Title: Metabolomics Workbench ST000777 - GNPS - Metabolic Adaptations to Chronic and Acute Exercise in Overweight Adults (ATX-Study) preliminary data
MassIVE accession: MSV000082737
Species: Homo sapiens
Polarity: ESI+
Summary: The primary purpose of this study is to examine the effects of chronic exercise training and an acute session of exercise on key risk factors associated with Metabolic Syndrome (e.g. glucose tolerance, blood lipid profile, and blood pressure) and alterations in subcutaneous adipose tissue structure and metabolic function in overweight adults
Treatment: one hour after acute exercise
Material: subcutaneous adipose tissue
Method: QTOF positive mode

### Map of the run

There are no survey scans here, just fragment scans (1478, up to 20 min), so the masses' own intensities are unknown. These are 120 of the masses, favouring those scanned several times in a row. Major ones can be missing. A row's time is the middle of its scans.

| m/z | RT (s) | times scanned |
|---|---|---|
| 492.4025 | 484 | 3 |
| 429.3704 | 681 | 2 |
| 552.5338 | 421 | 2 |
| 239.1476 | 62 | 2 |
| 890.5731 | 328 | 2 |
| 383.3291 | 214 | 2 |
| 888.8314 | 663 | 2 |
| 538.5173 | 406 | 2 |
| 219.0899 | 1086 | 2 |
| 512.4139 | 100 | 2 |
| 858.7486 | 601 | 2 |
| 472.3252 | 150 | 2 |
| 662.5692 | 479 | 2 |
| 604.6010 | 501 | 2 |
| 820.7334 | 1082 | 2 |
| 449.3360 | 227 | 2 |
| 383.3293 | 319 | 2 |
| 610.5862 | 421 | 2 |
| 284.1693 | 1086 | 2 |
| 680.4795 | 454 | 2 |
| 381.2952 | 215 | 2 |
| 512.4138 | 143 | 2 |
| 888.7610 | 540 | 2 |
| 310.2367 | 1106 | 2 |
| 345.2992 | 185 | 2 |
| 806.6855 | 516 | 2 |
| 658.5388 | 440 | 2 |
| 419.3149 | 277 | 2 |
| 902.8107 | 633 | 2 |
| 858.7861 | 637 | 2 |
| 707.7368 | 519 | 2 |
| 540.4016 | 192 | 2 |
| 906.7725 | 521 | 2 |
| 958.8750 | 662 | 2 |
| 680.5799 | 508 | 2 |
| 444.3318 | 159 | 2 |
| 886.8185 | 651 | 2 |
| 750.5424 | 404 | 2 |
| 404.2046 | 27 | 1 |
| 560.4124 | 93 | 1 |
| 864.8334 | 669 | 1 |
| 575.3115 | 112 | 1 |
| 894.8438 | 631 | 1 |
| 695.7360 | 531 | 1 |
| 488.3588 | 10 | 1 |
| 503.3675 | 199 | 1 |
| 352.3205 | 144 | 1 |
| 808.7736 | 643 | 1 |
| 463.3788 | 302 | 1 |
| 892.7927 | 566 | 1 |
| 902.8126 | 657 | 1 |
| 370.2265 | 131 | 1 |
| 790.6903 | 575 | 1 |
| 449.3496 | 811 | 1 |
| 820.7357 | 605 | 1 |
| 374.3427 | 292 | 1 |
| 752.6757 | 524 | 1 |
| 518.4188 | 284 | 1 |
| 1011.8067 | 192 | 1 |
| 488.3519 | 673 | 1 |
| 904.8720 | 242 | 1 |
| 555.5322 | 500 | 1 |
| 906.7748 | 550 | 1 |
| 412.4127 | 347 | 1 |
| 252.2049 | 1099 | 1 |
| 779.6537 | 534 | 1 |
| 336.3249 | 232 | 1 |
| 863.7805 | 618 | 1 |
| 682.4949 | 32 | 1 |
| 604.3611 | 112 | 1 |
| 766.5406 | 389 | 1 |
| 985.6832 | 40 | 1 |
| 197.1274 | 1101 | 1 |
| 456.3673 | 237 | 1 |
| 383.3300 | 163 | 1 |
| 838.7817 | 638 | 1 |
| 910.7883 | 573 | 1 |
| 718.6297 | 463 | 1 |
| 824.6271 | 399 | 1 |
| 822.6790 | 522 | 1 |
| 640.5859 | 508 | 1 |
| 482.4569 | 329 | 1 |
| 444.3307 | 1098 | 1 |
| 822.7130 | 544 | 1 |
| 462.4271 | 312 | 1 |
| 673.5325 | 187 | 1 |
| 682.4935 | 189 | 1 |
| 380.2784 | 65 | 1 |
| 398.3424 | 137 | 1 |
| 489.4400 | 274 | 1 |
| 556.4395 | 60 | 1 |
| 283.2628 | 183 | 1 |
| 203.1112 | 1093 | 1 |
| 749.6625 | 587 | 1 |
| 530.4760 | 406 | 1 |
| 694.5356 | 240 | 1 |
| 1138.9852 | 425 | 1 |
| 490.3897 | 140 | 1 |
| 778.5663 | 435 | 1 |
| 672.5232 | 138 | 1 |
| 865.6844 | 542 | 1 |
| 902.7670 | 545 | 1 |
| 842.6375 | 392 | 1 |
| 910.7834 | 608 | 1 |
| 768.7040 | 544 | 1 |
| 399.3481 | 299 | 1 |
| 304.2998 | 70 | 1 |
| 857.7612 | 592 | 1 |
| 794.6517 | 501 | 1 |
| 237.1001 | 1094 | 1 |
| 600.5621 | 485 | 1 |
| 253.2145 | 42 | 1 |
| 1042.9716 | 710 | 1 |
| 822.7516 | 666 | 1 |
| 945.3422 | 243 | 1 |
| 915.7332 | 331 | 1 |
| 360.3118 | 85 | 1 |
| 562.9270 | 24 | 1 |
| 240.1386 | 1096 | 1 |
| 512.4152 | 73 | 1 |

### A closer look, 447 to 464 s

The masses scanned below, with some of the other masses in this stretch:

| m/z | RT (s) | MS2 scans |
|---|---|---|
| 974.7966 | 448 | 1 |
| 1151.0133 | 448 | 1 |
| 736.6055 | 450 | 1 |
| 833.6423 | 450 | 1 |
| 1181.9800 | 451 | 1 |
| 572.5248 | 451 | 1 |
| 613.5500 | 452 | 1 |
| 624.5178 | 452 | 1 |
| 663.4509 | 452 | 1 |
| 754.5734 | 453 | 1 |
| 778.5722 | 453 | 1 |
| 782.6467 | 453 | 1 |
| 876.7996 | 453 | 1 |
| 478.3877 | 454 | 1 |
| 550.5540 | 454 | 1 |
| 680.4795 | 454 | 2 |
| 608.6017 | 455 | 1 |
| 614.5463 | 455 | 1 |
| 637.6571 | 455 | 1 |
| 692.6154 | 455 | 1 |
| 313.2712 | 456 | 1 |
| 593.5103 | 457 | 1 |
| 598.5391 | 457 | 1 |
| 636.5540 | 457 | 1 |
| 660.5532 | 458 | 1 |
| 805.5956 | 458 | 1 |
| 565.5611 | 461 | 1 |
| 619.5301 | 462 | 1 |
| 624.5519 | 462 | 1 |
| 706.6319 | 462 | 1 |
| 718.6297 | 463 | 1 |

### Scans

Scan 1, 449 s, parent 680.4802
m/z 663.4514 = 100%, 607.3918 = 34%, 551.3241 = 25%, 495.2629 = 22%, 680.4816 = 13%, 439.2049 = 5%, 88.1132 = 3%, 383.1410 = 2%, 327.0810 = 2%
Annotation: Likely Tris(2,4-di-tert-butylphenyl)phosphate, CC(C)(C)c1ccc(OP(=O)(Oc2ccc(C(C)(C)C)cc2C(C)(C)C)Oc2ccc(C(C)(C)C)cc2C(C)(C)C)c(C(C)(C)C)c1 (C42H63O4P, [M+NH4]+). Estimated probability 0.73. Class: Organic phosphoric acids and derivatives.
Peak formulas, by exact mass:
  680.4816 = C42H67NO4P+ (precursor)
  663.4514 = C42H64O4P+
  607.3918 = C38H56O4P+
  439.2049 = C26H32O4P+
Possible structures for C42H63O4P [M+NH4]+ (probability):
  Tris(2,4-di-tert-butylphenyl)phosphate, CC(C)(C)c1ccc(OP(=O)(Oc2ccc(C(C)(C)C)cc2C(C)(C)C)Oc2ccc(C(C)(C)C)cc2C(C)(C)C)c(C(C)(C)C)c1 (73%)
  tris(3,5-ditert-butylphenyl) phosphate, CC(C)(C)c1cc(OP(=O)(Oc2cc(C(C)(C)C)cc(C(C)(C)C)c2)Oc2cc(C(C)(C)C)cc(C(C)(C)C)c2)cc(C(C)(C)C)c1 (4%)
  something else (23%)

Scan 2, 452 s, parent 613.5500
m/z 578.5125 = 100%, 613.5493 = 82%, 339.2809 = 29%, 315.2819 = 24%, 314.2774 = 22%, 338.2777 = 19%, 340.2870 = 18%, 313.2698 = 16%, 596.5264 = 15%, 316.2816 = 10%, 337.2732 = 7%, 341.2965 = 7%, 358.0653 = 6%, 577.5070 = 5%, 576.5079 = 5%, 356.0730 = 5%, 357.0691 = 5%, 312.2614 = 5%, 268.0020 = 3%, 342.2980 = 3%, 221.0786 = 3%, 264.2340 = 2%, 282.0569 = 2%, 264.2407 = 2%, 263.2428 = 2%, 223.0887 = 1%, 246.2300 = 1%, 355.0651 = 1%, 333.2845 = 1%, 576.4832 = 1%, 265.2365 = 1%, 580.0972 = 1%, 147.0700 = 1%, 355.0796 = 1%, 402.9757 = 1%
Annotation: The ion is C36H73N2O5+. This ion alone may not settle the call.

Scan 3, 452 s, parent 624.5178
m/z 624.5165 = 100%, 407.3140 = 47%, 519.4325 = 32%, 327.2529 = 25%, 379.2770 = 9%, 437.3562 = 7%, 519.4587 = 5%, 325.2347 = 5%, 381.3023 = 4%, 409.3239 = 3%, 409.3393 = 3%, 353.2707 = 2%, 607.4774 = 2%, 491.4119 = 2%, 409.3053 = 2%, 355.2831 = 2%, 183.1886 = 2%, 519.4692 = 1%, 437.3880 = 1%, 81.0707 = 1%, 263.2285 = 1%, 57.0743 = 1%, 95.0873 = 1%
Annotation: Likely formula C37H66O6 ([M+NH4]+, ion C37H70NO6+). This scan alone may not settle the call. Estimated probability 0.92.
Peak formulas, by exact mass:
  624.5165 = C37H70NO6+ (precursor)
  407.3140 = C25H43O4+
  381.3023 = C23H41O4+
  353.2707 = C21H37O4+
  327.2529 = C19H35O4+

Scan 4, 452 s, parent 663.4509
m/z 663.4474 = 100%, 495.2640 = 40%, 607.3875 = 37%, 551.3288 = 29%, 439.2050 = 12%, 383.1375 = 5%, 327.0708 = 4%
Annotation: Appears at about the same time as scan 1, and together they fit one molecule, C42H63O4P, as [M+NH4]+ there and [M+H]+ here. Level 2: Tris(2,4-di-tert-butylphenyl)phosphate | C42H63O4P | [M+H]+ | CC(C)(C)c1ccc(OP(=O)(Oc2ccc(C(C)(C)C)cc2C(C)(C)C)Oc2ccc(C(C)(C)C)cc2C(C)(C)C)c(C(C)(C)C)c1. Belongs to Organic acids and derivatives > Organic phosphoric acids and derivatives.
Peak formulas, by exact mass:
  663.4474 = C42H64O4P+ (precursor)
  551.3288 = C34H48O4P+
  495.2640 = C30H40O4P+
  439.2050 = C26H32O4P+

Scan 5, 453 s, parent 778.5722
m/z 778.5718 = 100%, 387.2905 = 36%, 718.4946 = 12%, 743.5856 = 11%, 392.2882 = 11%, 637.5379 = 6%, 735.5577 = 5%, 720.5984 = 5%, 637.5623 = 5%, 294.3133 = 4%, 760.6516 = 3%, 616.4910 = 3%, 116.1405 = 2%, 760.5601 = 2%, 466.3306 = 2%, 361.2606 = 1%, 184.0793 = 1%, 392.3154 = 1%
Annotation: The ion is C45H81NO7P+. Estimated probability 1.00. Class: Glycerophospholipids.
Peak formulas, by exact mass:
  778.5718 = C45H81NO7P+ (precursor)
  760.5601 = C45H79NO6P+
  735.5577 = C43H78NO6P+•
  718.4946 = C42H71O7P+•
  466.3306 = C23H49NO6P+
  387.2905 = C25H39O3+

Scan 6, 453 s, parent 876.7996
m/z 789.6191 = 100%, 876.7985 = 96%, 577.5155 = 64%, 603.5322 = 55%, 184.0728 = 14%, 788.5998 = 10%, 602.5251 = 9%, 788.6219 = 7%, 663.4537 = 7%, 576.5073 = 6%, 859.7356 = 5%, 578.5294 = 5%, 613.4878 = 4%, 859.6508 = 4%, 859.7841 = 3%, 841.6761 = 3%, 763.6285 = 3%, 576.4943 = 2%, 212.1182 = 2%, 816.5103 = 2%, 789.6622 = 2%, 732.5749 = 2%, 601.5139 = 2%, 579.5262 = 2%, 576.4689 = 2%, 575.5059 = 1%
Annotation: triacylglycerol; TG 52:2; C55H102O6; [M+NH4]+.
Peak formulas, by exact mass:
  876.7985 = C55H106NO6+ (precursor)
  603.5322 = C39H71O4+

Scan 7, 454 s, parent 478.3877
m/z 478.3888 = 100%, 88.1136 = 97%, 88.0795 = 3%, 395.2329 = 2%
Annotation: Ion formula probably C29H52NO4+.

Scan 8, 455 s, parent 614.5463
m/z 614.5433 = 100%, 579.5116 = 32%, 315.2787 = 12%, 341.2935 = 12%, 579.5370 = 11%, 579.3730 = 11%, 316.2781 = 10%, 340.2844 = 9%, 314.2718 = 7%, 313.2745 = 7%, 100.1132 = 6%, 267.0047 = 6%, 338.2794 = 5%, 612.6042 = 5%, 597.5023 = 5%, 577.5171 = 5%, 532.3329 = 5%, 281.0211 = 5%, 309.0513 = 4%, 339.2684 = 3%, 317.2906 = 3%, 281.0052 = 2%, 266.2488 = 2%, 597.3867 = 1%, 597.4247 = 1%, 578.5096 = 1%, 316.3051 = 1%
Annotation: Neutral losses: H2O + NH3 to 579.5116. Tentative formulas, best first: C40H72NO3+, score 0.26.

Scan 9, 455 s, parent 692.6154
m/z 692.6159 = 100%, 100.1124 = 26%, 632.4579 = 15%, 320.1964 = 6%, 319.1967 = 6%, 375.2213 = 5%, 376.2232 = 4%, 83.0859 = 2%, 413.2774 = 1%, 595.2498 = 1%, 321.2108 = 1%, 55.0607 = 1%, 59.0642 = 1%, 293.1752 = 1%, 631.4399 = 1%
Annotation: The ion is C43H82NO5+. This scan alone may not settle the call.

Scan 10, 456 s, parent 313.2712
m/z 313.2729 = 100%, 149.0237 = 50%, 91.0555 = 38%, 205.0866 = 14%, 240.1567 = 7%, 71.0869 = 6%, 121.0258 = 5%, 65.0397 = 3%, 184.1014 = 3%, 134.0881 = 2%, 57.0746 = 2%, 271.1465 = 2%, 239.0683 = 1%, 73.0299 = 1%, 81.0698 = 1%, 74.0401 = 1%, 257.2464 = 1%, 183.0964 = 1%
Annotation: Ion formula probably C19H37O3+. This scan alone may not settle the call.

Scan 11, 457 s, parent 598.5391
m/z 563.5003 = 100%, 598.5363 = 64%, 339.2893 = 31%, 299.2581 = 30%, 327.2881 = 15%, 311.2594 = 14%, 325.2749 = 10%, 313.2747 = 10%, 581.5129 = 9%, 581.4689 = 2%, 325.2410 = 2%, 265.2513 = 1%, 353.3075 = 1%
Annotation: Level 3: DG 33:1 | C36H68O5 | [M+NH4]+.
Peak formulas, by exact mass:
  598.5363 = C36H72NO5+ (precursor)
  581.5129 = C36H69O5+
  339.2893 = C21H39O3+
  327.2881 = C20H39O3+
  325.2749 = C20H37O3+
  313.2747 = C19H37O3+
  311.2594 = C19H35O3+
  299.2581 = C18H35O3+

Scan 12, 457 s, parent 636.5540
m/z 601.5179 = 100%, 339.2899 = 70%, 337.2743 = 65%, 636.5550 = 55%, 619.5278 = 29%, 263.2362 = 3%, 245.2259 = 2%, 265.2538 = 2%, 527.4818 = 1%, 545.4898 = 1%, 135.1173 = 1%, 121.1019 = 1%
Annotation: Level 3: DG 18:1_18:2 | C39H70O5 | [M+NH4]+.
Peak formulas, by exact mass:
  636.5550 = C39H74NO5+ (precursor)
  619.5278 = C39H71O5+
  601.5179 = C39H69O4+
  339.2899 = C21H39O3+
  337.2743 = C21H37O3+

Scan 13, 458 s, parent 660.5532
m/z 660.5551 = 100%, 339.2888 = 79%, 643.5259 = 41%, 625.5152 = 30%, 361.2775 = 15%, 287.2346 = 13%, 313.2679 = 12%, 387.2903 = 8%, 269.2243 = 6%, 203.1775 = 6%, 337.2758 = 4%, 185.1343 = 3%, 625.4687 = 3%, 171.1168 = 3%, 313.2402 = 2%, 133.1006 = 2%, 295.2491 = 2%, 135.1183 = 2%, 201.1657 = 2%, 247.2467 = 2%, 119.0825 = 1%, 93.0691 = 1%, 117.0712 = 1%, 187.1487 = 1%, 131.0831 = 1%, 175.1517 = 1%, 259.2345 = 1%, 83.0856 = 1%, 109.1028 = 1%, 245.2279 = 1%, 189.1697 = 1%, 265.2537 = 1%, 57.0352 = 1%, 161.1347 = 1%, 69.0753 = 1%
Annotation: Ion formula probably C39H75NNaO5+. This ion alone may not settle the call. Estimated probability 0.81.
Peak formulas, by exact mass:
  660.5551 = C39H75NNaO5+ (precursor)
  643.5259 = C39H72NaO5+
  287.2346 = C18H32NaO+

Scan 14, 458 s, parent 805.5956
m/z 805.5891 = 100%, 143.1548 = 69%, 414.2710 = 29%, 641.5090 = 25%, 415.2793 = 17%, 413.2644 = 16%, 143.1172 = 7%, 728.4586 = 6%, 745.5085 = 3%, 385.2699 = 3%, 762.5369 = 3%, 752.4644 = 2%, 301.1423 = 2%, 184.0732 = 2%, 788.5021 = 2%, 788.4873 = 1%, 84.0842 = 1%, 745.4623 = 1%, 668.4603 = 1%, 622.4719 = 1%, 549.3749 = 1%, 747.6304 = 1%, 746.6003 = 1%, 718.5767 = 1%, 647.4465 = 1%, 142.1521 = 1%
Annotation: Ion formula probably C47H83NO7P+. What was isolated is the M+1 isotope of that ion.

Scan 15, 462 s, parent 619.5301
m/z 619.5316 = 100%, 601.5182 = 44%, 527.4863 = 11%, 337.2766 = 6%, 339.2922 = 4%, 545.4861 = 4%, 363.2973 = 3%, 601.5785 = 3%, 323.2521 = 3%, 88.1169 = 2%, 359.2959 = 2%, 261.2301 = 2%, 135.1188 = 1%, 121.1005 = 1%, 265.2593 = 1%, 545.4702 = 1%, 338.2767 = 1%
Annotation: Ion formula probably C39H71O5+.
Peak formulas, by exact mass:
  619.5316 = C39H71O5+ (precursor)
  601.5182 = C39H69O4+
  359.2959 = C24H39O2+

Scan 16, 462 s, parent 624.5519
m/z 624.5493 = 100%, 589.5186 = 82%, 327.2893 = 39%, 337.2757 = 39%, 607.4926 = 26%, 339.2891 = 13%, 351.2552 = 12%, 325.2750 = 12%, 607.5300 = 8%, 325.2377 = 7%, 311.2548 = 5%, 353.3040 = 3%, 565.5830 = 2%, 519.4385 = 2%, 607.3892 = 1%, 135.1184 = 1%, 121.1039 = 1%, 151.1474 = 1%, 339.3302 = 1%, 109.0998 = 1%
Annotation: Lipid: DG 17:0_18:2 (C38H70O5, [M+NH4]+).
Peak formulas, by exact mass:
  624.5493 = C38H74NO5+ (precursor)
  607.5300 = C38H71O5+
  589.5186 = C38H69O4+
  339.2891 = C21H39O3+
  337.2757 = C21H37O3+
  327.2893 = C20H39O3+
  325.2750 = C20H37O3+
  325.2377 = C19H33O4+

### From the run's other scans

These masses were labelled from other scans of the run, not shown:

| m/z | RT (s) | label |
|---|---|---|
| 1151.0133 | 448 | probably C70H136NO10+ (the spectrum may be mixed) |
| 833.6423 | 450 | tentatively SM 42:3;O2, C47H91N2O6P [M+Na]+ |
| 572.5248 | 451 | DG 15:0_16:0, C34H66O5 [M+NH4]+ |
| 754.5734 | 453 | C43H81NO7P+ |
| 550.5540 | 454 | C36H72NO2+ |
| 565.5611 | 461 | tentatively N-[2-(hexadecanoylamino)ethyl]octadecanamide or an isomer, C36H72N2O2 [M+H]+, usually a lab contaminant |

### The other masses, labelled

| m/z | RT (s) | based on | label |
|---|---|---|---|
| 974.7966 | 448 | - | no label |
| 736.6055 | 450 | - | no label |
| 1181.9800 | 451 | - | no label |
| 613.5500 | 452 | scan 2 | probably C36H73N2O5+ |
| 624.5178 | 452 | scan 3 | probably C37H66O6 [M+NH4]+ |
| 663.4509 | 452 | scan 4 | putatively Tris(2,4-di-tert-butylphenyl)phosphate, C42H63O4P [M+H]+, usually a lab contaminant |
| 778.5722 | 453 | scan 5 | C45H81NO7P+ |
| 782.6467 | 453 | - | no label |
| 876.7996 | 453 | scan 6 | TG 52:2, C55H102O6 [M+NH4]+ |
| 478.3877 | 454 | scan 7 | tentatively C29H52NO4+ |
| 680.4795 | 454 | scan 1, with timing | probably [M+NH4]+ of the molecule that gives 663.4509 (putatively Tris(2,4-di-tert-butylphenyl)phosphate), usually a lab contaminant |
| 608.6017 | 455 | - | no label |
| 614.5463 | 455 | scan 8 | no label |
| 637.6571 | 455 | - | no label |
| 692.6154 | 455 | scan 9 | probably C43H82NO5+ |
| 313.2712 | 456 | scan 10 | tentatively C19H37O3+ |
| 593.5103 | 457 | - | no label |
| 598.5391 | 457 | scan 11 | DG 33:1, C36H68O5 [M+NH4]+ |
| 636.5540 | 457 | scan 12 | DG 18:1_18:2, C39H70O5 [M+NH4]+ |
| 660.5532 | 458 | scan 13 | tentatively C39H75NNaO5+ |
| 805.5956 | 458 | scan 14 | perhaps an isotope peak of C47H83NO7P+ |
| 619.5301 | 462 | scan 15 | tentatively C39H71O5+ |
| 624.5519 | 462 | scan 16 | DG 17:0_18:2, C38H70O5 [M+NH4]+ |
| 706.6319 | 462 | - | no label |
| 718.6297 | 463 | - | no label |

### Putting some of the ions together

- At 452 s, 2 masses probably come from one molecule, putatively Tris(2,4-di-tert-butylphenyl)phosphate (C42H63O4P), usually a lab contaminant: 663.4509 [M+H]+ and 680.4795 [M+NH4]+.